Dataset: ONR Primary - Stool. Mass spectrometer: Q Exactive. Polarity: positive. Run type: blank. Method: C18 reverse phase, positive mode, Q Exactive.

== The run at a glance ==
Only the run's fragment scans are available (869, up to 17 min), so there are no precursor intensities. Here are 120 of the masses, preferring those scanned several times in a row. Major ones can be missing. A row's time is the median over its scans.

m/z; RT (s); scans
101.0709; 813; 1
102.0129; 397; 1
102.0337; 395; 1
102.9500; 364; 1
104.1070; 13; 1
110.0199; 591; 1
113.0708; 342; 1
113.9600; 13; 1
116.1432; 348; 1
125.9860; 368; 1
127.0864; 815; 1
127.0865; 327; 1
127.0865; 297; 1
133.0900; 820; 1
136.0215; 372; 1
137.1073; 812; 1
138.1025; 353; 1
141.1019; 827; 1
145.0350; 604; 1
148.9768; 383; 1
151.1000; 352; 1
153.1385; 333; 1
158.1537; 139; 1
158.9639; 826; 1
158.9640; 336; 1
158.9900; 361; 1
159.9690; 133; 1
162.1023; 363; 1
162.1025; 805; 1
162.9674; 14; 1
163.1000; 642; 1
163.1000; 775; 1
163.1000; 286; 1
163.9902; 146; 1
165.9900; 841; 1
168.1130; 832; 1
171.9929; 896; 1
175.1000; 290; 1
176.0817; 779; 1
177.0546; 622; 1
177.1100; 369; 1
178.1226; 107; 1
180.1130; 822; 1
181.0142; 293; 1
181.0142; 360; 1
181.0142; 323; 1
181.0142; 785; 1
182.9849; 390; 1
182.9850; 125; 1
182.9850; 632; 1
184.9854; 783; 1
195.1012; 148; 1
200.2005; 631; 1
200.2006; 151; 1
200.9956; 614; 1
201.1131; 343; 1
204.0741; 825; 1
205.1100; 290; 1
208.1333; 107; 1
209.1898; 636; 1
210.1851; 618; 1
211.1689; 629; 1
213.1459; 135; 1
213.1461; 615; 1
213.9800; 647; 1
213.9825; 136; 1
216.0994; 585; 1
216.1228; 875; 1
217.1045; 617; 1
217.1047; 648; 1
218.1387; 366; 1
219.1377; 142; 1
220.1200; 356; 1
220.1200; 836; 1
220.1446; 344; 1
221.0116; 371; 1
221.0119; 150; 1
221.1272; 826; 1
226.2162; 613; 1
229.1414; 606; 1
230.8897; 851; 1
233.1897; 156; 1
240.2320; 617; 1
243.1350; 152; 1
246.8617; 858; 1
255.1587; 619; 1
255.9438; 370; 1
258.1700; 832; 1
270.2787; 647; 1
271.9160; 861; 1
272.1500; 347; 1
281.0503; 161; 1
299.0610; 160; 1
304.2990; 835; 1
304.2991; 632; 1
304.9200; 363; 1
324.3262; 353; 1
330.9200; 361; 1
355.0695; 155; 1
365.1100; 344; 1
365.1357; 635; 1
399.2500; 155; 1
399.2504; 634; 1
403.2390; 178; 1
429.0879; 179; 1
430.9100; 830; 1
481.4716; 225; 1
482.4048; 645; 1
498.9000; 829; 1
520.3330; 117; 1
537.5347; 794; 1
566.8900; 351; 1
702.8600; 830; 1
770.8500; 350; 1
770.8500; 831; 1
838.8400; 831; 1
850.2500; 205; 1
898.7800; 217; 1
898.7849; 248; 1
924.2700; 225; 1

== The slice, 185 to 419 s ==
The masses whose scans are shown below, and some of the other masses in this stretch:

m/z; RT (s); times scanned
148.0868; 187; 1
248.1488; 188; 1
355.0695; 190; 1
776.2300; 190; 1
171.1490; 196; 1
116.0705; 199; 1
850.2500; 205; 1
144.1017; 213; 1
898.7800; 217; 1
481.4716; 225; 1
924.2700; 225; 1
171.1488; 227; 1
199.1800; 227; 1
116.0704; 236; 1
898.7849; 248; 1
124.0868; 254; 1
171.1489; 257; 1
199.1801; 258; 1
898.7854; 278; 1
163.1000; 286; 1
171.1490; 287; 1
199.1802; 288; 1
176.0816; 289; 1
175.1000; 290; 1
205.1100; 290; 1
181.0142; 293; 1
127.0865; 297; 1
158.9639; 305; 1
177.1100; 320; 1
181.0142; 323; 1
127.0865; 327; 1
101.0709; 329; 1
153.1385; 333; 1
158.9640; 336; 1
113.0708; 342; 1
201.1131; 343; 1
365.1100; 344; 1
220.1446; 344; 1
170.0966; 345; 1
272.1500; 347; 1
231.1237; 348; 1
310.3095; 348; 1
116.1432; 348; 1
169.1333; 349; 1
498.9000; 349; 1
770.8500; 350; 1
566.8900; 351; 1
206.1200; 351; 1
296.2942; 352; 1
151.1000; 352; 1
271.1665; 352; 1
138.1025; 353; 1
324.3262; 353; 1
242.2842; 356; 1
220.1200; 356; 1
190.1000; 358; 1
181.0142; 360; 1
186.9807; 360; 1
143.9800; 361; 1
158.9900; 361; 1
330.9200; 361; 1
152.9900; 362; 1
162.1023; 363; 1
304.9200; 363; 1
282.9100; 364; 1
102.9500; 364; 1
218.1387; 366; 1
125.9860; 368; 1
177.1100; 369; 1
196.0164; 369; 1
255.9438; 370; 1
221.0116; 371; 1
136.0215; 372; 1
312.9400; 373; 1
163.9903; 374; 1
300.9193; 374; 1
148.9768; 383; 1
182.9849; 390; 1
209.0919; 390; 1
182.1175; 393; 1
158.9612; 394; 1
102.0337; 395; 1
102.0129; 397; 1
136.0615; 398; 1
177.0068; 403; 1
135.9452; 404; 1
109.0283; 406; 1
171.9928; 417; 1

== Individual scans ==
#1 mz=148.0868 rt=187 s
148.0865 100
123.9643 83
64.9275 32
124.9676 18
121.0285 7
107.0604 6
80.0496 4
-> C8H10N3+; most likely C8H9N3 as [M+H]+. No structure assigned. Some main peaks are unassigned, so the spectrum may be mixed.

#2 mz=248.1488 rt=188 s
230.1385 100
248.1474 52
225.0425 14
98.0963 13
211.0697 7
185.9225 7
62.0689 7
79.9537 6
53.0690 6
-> Precursor loses H2O to 230.1385. Ranked ion formulas (unconfirmed): C11H22NO5+, score 0.78. If right, neutral C11H21NO5, [M+H]+. Under C11H22NO5+: assigned ions: 230.1385 C11H20NO4+, 98.0963 C6H12N+. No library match.

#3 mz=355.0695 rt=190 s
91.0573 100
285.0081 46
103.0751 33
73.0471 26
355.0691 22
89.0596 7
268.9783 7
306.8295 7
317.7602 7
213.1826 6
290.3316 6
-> Reads as siloxane background ion.

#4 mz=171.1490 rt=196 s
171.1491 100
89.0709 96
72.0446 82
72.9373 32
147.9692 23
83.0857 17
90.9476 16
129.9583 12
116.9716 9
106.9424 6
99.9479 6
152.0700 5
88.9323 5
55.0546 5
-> C9H19N2O+; most likely C9H18N2O as [M+H]+. No structure assigned.
Candidates for C9H18N2O [M+H]+, with the chance of each:
3-Cyclohexyl-1,1-dimethylurea, CN(C)C(=O)NC1CCCCC1, p=31%
none of these, p=69%
Assigned peaks:
m/z 55.0546 C4H7+
m/z 72.0446 C3H6NO+ loss of C6H13N
m/z 83.0857 C6H11+ loss of C3H8N2O
m/z 89.0709 C3H9N2O+ loss of C6H10
m/z 171.1491 precursor

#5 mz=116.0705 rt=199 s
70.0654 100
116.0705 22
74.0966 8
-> C5H10NO2+; most likely C5H9NO2 as [M+H]+. No structure assigned.
Candidates for C5H9NO2 [M+H]+, with the chance of each:
Proline, O=C(O)C1CCCN1, p=42%
2-amino-3-methylbut-3-enoic acid, C=C(C)C(N)C(=O)O, p=4%
Allylglycine, C=CCC(N)C(=O)O, p=3%
none of these, p=51%
Assigned peaks:
m/z 70.0654 C4H8N+ loss of CH2O2
m/z 116.0705 precursor

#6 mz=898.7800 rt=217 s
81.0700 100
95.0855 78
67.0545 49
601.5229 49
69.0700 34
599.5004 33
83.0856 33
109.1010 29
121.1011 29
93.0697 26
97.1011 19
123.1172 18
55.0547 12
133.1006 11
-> [M+NH4]+ of TG 54:5, C57H100O6 (rule-based lipid annotation).
Assigned peaks:
m/z 55.0547 C4H7+
m/z 67.0545 C5H7+
m/z 69.0700 C5H9+
m/z 81.0700 C6H9+
m/z 83.0856 C6H11+
m/z 93.0697 C7H9+
m/z 95.0855 C7H11+
m/z 97.1011 C7H13+
m/z 109.1010 C8H13+
m/z 121.1011 C9H13+
m/z 123.1172 C9H15+
m/z 133.1006 C10H13+
m/z 599.5004 C39H67O4+

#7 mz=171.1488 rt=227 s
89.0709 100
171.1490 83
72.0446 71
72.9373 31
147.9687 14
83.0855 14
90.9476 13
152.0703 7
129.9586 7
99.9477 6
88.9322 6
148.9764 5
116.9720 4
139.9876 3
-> C9H19N2O+; most likely C9H18N2O as [M+H]+. No structure assigned.
Candidates for C9H18N2O [M+H]+, with the chance of each:
3-Cyclohexyl-1,1-dimethylurea, CN(C)C(=O)NC1CCCCC1, p=31%
none of these, p=69%
Assigned peaks:
m/z 72.0446 C3H6NO+ loss of C6H13N
m/z 83.0855 C6H11+ loss of C3H8N2O
m/z 89.0709 C3H9N2O+ loss of C6H10
m/z 171.1490 precursor

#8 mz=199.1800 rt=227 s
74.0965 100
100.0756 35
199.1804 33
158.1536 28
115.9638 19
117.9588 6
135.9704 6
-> C11H23N2O+; most likely C11H22N2O as [M+H]+. No structure assigned.
Candidates for C11H22N2O [M+H]+, with the chance of each:
3-cyclohexyl-1,1-diethylurea, CCN(CC)C(=O)NC1CCCCC1, p=18%
none of these, p=82%
Assigned peaks:
m/z 74.0965 C4H12N+
m/z 100.0756 C5H10NO+ loss of C6H13N
m/z 158.1536 C9H20NO+ loss of C2H3N
m/z 199.1804 precursor

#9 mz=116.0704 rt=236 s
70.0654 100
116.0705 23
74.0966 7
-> C5H10NO2+; most likely C5H9NO2 as [M+H]+. No structure assigned.
Candidates for C5H9NO2 [M+H]+, with the chance of each:
Proline, O=C(O)C1CCCN1, p=41%
2-amino-3-methylbut-3-enoic acid, C=C(C)C(N)C(=O)O, p=4%
Allylglycine, C=CCC(N)C(=O)O, p=3%
none of these, p=52%
Assigned peaks:
m/z 70.0654 C4H8N+ loss of CH2O2
m/z 116.0705 precursor

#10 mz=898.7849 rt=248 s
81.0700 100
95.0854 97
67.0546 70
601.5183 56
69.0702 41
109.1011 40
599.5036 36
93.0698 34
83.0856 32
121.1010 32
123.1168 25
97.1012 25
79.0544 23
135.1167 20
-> [M+NH4]+ of TG 54:5, C57H100O6 (rule-based lipid annotation).
Assigned peaks:
m/z 67.0546 C5H7+
m/z 69.0702 C5H9+
m/z 79.0544 C6H7+
m/z 81.0700 C6H9+
m/z 83.0856 C6H11+
m/z 93.0698 C7H9+
m/z 95.0854 C7H11+
m/z 97.1012 C7H13+
m/z 109.1011 C8H13+
m/z 121.1010 C9H13+
m/z 123.1168 C9H15+
m/z 135.1167 C10H15+
m/z 599.5036 C39H67O4+
m/z 601.5183 C39H69O4+

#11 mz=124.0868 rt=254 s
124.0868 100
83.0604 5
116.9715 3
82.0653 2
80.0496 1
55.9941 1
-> The ion is C6H10N3+.
Assigned peaks:
m/z 80.0496 C5H6N+ loss of CH4N2
m/z 82.0653 C5H8N+ loss of CH2N2
m/z 83.0604 C4H7N2+ loss of C2H3N
m/z 124.0868 precursor

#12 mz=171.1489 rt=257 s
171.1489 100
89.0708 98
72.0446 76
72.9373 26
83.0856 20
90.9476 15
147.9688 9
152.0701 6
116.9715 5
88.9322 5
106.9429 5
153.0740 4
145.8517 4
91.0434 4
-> C9H19N2O+; most likely C9H18N2O as [M+H]+. No structure assigned.
Candidates for C9H18N2O [M+H]+, with the chance of each:
3-Cyclohexyl-1,1-dimethylurea, CN(C)C(=O)NC1CCCCC1, p=30%
none of these, p=70%
Assigned peaks:
m/z 72.0446 C3H6NO+ loss of C6H13N
m/z 83.0856 C6H11+ loss of C3H8N2O
m/z 89.0708 C3H9N2O+ loss of C6H10
m/z 171.1489 precursor

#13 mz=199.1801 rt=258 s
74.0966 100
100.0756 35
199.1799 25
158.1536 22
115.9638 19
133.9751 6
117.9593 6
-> C11H23N2O+; most likely C11H22N2O as [M+H]+. No structure assigned.
Candidates for C11H22N2O [M+H]+, with the chance of each:
3-cyclohexyl-1,1-diethylurea, CCN(CC)C(=O)NC1CCCCC1, p=10%
none of these, p=90%
Assigned peaks:
m/z 74.0966 C4H12N+
m/z 100.0756 C5H10NO+ loss of C6H13N
m/z 158.1536 C9H20NO+ loss of C2H3N
m/z 199.1799 precursor

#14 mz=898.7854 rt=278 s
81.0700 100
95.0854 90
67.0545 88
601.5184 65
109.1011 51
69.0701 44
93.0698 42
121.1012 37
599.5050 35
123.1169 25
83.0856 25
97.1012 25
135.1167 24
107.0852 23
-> triacylglycerol; TG 54:5; C57H100O6; [M+NH4]+.
Assigned peaks:
m/z 67.0545 C5H7+
m/z 69.0701 C5H9+
m/z 81.0700 C6H9+
m/z 83.0856 C6H11+
m/z 93.0698 C7H9+
m/z 95.0854 C7H11+
m/z 97.1012 C7H13+
m/z 107.0852 C8H11+
m/z 109.1011 C8H13+
m/z 121.1012 C9H13+
m/z 123.1169 C9H15+
m/z 135.1167 C10H15+
m/z 599.5050 C39H67O4+
m/z 601.5184 C39H69O4+

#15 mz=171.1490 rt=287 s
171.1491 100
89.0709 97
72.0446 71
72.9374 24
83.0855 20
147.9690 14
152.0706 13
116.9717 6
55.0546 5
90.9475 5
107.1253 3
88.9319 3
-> C9H19N2O+; most likely C9H18N2O as [M+H]+. No structure assigned.
Candidates for C9H18N2O [M+H]+, with the chance of each:
3-Cyclohexyl-1,1-dimethylurea, CN(C)C(=O)NC1CCCCC1, p=31%
none of these, p=69%
Assigned peaks:
m/z 55.0546 C4H7+
m/z 72.0446 C3H6NO+ loss of C6H13N
m/z 83.0855 C6H11+ loss of C3H8N2O
m/z 89.0709 C3H9N2O+ loss of C6H10
m/z 171.1491 precursor

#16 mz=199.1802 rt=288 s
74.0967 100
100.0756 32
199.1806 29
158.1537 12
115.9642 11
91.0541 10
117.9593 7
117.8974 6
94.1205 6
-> C11H23N2O+; most likely C11H22N2O as [M+H]+. No structure assigned. Class: Organic carbonic acids and derivatives.
Candidates for C11H22N2O [M+H]+, with the chance of each:
3-cyclohexyl-1,1-diethylurea, CCN(CC)C(=O)NC1CCCCC1, p=10%
none of these, p=90%
Assigned peaks:
m/z 74.0967 C4H12N+
m/z 91.0541 C7H7+
m/z 100.0756 C5H10NO+ loss of C6H13N
m/z 158.1537 C9H20NO+ loss of C2H3N
m/z 199.1806 precursor

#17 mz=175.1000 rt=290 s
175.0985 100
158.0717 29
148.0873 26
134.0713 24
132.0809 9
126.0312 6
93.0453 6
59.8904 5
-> The ion is C9H11N4+.
Assigned peaks:
m/z 93.0453 C5H5N2+ loss of C4H6N2
m/z 134.0713 C7H8N3+ loss of C2H3N
m/z 148.0873 C8H10N3+ loss of HCN
m/z 158.0717 C9H8N3+ loss of NH3
m/z 175.0985 precursor

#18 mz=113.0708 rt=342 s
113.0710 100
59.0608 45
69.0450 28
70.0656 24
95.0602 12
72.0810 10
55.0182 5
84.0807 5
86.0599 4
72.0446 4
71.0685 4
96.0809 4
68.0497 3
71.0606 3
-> C5H9N2O+; most likely C5H8N2O as [M+H]+. No structure assigned.
Assigned peaks:
m/z 55.0182 C3H3O+ loss of C2H6N2
m/z 59.0608 C2H7N2+ loss of C3H2O
m/z 68.0497 C4H6N+ loss of CH3NO
m/z 69.0450 C3H5N2+ loss of C2H4O
m/z 70.0656 C4H8N+ loss of HNCO
m/z 71.0606 C3H7N2+ loss of C2H2O
m/z 72.0446 C3H6NO+ loss of C2H3N
m/z 86.0599 C4H8NO+ loss of HCN
m/z 95.0602 C5H7N2+ loss of H2O
m/z 113.0710 precursor

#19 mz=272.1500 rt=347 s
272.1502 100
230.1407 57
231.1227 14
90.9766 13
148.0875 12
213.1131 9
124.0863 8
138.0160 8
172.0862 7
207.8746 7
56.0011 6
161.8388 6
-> The ion is C14H18N5O+. Another ion of the same compound would help confirm this.
Assigned peaks:
m/z 124.0863 C6H10N3+
m/z 148.0875 C8H10N3+
m/z 172.0862 C10H10N3+
m/z 213.1131 C12H13N4+ loss of C2H5NO
m/z 230.1407 C12H16N5+ loss of C2H2O
m/z 272.1502 precursor

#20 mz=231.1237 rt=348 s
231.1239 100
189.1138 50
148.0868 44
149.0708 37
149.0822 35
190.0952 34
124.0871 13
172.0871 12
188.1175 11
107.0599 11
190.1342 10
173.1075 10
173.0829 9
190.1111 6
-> The ion is C12H15N4O+.
Assigned peaks:
m/z 107.0599 C6H7N2+
m/z 124.0871 C6H10N3+
m/z 148.0868 C8H10N3+ loss of C4H5NO
m/z 149.0708 C8H9N2O+ loss of C4H6N2
m/z 149.0822 C7H9N4+ loss of C5H6O
m/z 172.0871 C10H10N3+ loss of C2H5NO
m/z 173.0829 C9H9N4+ loss of C3H6O
m/z 173.1075 C11H13N2+ loss of CH2N2O
m/z 188.1175 C11H14N3+ loss of HNCO
m/z 189.1138 C10H13N4+ loss of C2H2O
m/z 231.1239 precursor

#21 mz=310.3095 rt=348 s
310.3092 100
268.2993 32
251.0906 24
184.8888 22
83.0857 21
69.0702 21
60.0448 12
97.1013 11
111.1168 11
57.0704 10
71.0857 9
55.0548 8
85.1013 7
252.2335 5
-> The ion is C20H40NO+.
Assigned peaks:
m/z 55.0548 C4H7+
m/z 57.0704 C4H9+
m/z 60.0448 C2H6NO+
m/z 69.0702 C5H9+
m/z 71.0857 C5H11+
m/z 83.0857 C6H11+
m/z 85.1013 C6H13+
m/z 97.1013 C7H13+
m/z 111.1168 C8H15+
m/z 268.2993 C18H38N+ loss of C2H2O
m/z 310.3092 precursor

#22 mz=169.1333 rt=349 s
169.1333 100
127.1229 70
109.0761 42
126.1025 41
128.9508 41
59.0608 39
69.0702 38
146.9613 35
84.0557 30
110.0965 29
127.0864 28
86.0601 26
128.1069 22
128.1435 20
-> The ion is C9H17N2O+.
Assigned peaks:
m/z 59.0608 C2H7N2+
m/z 69.0702 C5H9+
m/z 86.0601 C4H8NO+ loss of C5H9N
m/z 109.0761 C6H9N2+ loss of C3H8O
m/z 110.0965 C7H12N+ loss of C2H5NO
m/z 127.0864 C6H11N2O+ loss of C3H6
m/z 127.1229 C7H15N2+ loss of C2H2O
m/z 128.1069 C7H14NO+ loss of C2H3N
m/z 169.1333 precursor

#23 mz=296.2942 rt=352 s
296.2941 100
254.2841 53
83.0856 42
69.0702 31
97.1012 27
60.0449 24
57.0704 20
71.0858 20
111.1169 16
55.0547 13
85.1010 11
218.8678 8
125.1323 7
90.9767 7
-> The ion is C19H38NO+.
Assigned peaks:
m/z 55.0547 C4H7+
m/z 57.0704 C4H9+
m/z 60.0449 C2H6NO+
m/z 69.0702 C5H9+
m/z 71.0858 C5H11+
m/z 83.0856 C6H11+
m/z 85.1010 C6H13+
m/z 97.1012 C7H13+
m/z 111.1169 C8H15+
m/z 125.1323 C9H17+
m/z 254.2841 C17H36N+ loss of C2H2O
m/z 296.2941 precursor

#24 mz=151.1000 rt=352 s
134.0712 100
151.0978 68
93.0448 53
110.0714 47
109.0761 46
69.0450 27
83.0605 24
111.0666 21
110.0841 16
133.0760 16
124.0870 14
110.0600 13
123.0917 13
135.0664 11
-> The ion is C7H11N4+.
Assigned peaks:
m/z 69.0450 C3H5N2+ loss of C4H6N2
m/z 83.0605 C4H7N2+ loss of C3H4N2
m/z 93.0448 C5H5N2+ loss of C2H6N2
m/z 109.0761 C6H9N2+ loss of CH2N2
m/z 110.0714 C5H8N3+ loss of C2H3N
m/z 111.0666 C4H7N4+ loss of C3H4
m/z 124.0870 C6H10N3+ loss of HCN
m/z 134.0712 C7H8N3+ loss of NH3
m/z 135.0664 C6H7N4+ loss of CH4
m/z 151.0978 precursor

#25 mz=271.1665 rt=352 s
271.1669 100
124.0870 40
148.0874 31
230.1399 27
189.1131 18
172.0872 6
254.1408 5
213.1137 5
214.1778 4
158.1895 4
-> Tentative composition C14H19N6+.
Assigned peaks:
m/z 124.0870 C6H10N3+
m/z 148.0874 C8H10N3+
m/z 172.0872 C10H10N3+ loss of C4H9N3
m/z 189.1131 C10H13N4+ loss of C4H6N2
m/z 213.1137 C12H13N4+ loss of C2H6N2
m/z 230.1399 C12H16N5+ loss of C2H3N
m/z 254.1408 C14H16N5+ loss of NH3
m/z 271.1669 precursor

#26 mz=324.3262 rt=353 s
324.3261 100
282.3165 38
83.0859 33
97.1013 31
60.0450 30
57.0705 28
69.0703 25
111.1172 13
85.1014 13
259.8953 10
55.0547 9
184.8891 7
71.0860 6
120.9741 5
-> The ion is C21H42NO+.
Assigned peaks:
m/z 55.0547 C4H7+
m/z 57.0705 C4H9+
m/z 60.0450 C2H6NO+
m/z 69.0703 C5H9+
m/z 71.0860 C5H11+
m/z 83.0859 C6H11+
m/z 85.1014 C6H13+
m/z 97.1013 C7H13+
m/z 111.1172 C8H15+
m/z 282.3165 C19H40N+ loss of C2H2O
m/z 324.3261 precursor

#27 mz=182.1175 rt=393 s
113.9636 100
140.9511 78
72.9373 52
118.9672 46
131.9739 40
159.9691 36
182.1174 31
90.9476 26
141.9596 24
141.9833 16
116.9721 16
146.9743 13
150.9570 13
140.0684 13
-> Tentative composition C10H16NO2+. Some main peaks are unassigned, so the spectrum may be mixed.

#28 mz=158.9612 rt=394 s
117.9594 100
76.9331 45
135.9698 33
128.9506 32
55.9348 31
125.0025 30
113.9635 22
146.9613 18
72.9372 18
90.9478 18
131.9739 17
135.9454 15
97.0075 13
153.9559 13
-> Reads as inorganic or metal-containing ion.

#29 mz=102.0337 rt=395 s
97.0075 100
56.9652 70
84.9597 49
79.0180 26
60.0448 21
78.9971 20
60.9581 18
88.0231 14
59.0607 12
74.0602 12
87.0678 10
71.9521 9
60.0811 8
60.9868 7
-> No confident formula. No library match.

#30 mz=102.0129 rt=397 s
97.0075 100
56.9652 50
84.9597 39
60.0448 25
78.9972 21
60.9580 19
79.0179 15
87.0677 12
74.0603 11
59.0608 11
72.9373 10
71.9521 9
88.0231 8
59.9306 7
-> Reads as inorganic or metal-containing ion.

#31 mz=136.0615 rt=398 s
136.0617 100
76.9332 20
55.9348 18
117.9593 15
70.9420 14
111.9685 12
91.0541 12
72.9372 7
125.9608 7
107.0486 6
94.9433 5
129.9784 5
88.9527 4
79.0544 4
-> Tentative composition C5H6N5+.

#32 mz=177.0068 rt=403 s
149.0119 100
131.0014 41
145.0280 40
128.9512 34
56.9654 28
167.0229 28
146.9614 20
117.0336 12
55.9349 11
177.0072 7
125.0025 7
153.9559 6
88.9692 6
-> Likely iron adduct ion: FeC2H9N4O2+.

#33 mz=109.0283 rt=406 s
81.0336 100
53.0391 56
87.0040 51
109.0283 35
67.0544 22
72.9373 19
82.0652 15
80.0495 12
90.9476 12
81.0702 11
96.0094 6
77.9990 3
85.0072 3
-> Tentative composition C6H5O2+. This spectrum alone may not be enough to confirm it.
Candidates, with the chance of each:
5-Hydroxymethyl-2-furancarboxaldehyde, O=Cc1ccc(CO)o1 as [M+H-H2O]+, p=39%
1,4-benzoquinone, O=C1C=CC(=O)C=C1 as [M+H]+, p=3%
none of these, p=58%
Assigned peaks:
m/z 53.0391 C4H5+ loss of C2O2
m/z 81.0336 C5H5O+ loss of CO
m/z 109.0283 precursor

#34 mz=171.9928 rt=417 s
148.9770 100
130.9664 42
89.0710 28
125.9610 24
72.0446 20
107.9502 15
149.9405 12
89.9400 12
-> Reads as inorganic or metal-containing ion.

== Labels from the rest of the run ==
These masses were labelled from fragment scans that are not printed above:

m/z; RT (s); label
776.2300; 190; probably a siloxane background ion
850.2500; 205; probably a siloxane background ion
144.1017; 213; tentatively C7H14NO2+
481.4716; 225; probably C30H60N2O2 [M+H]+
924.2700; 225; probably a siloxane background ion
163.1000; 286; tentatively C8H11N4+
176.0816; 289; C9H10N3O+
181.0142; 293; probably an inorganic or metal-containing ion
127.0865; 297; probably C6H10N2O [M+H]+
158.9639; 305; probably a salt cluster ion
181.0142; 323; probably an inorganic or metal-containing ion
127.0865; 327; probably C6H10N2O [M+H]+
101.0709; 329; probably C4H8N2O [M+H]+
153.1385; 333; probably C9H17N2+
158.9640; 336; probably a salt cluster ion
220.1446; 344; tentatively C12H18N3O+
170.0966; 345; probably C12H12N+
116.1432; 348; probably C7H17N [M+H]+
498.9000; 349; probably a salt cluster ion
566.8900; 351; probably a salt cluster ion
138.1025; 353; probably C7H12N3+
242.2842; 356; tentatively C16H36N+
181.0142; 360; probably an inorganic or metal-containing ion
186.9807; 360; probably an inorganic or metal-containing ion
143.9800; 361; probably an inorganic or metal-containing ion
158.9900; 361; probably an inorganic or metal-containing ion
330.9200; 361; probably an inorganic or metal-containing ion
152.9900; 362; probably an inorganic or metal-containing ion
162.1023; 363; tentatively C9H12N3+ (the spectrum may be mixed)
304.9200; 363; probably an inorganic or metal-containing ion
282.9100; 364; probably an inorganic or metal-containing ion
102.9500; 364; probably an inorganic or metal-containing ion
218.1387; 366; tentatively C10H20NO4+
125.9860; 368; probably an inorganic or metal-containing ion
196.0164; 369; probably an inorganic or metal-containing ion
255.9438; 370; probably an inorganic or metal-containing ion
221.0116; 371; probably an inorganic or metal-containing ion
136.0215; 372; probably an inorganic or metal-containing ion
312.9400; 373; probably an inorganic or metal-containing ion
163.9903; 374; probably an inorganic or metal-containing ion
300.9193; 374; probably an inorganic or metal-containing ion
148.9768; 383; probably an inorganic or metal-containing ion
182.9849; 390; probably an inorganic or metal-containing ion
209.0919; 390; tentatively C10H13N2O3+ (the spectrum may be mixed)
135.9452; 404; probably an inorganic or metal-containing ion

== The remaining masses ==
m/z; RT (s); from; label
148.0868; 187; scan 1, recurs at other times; probably C8H9N3 [M+H]+ (the spectrum may be mixed) (perhaps background, or a peak's tail)
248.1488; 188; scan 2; unknown
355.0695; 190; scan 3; probably a siloxane background ion
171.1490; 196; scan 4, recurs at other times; probably C9H18N2O [M+H]+ (perhaps background, or a peak's tail)
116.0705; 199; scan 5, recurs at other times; probably C5H9NO2 [M+H]+ (perhaps background, or a peak's tail)
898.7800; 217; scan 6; TG 54:5, C57H100O6 [M+NH4]+
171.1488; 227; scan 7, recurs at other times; probably C9H18N2O [M+H]+ (perhaps background, or a peak's tail)
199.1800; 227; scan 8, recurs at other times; probably C11H22N2O [M+H]+ (perhaps background, or a peak's tail)
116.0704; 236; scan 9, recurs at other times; probably C5H9NO2 [M+H]+ (perhaps background, or a peak's tail)
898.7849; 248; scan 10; TG 54:5, C57H100O6 [M+NH4]+
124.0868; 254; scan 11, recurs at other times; C6H10N3+ (perhaps background, or a peak's tail)
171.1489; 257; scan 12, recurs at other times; probably C9H18N2O [M+H]+ (perhaps background, or a peak's tail)
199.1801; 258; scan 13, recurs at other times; probably C11H22N2O [M+H]+ (perhaps background, or a peak's tail)
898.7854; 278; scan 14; TG 54:5, C57H100O6 [M+NH4]+
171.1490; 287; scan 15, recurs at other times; probably C9H18N2O [M+H]+ (perhaps background, or a peak's tail)
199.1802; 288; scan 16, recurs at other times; probably C11H22N2O [M+H]+ (perhaps background, or a peak's tail)
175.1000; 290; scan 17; C9H11N4+
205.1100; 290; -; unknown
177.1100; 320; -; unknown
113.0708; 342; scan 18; probably C5H8N2O [M+H]+
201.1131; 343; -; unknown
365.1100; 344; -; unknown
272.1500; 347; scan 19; probably C14H18N5O+
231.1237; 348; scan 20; C12H15N4O+
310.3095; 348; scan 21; C20H40NO+
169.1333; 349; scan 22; C9H17N2O+
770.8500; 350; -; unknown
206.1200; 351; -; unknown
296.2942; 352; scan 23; C19H38NO+
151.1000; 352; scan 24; C7H11N4+
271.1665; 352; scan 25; tentatively C14H19N6+
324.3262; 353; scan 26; C21H42NO+
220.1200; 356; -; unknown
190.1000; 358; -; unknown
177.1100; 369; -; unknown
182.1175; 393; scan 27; tentatively C10H16NO2+ (the spectrum may be mixed)
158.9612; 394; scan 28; probably an inorganic or metal-containing ion
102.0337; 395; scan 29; unknown
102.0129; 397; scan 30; probably an inorganic or metal-containing ion
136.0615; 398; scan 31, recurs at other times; tentatively C5H6N5+ (perhaps background, or a peak's tail)
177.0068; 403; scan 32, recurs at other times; probably an iron adduct ion (perhaps background, or a peak's tail)
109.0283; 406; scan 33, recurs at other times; tentatively C6H5O2+ (perhaps background, or a peak's tail)
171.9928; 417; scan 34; probably an inorganic or metal-containing ion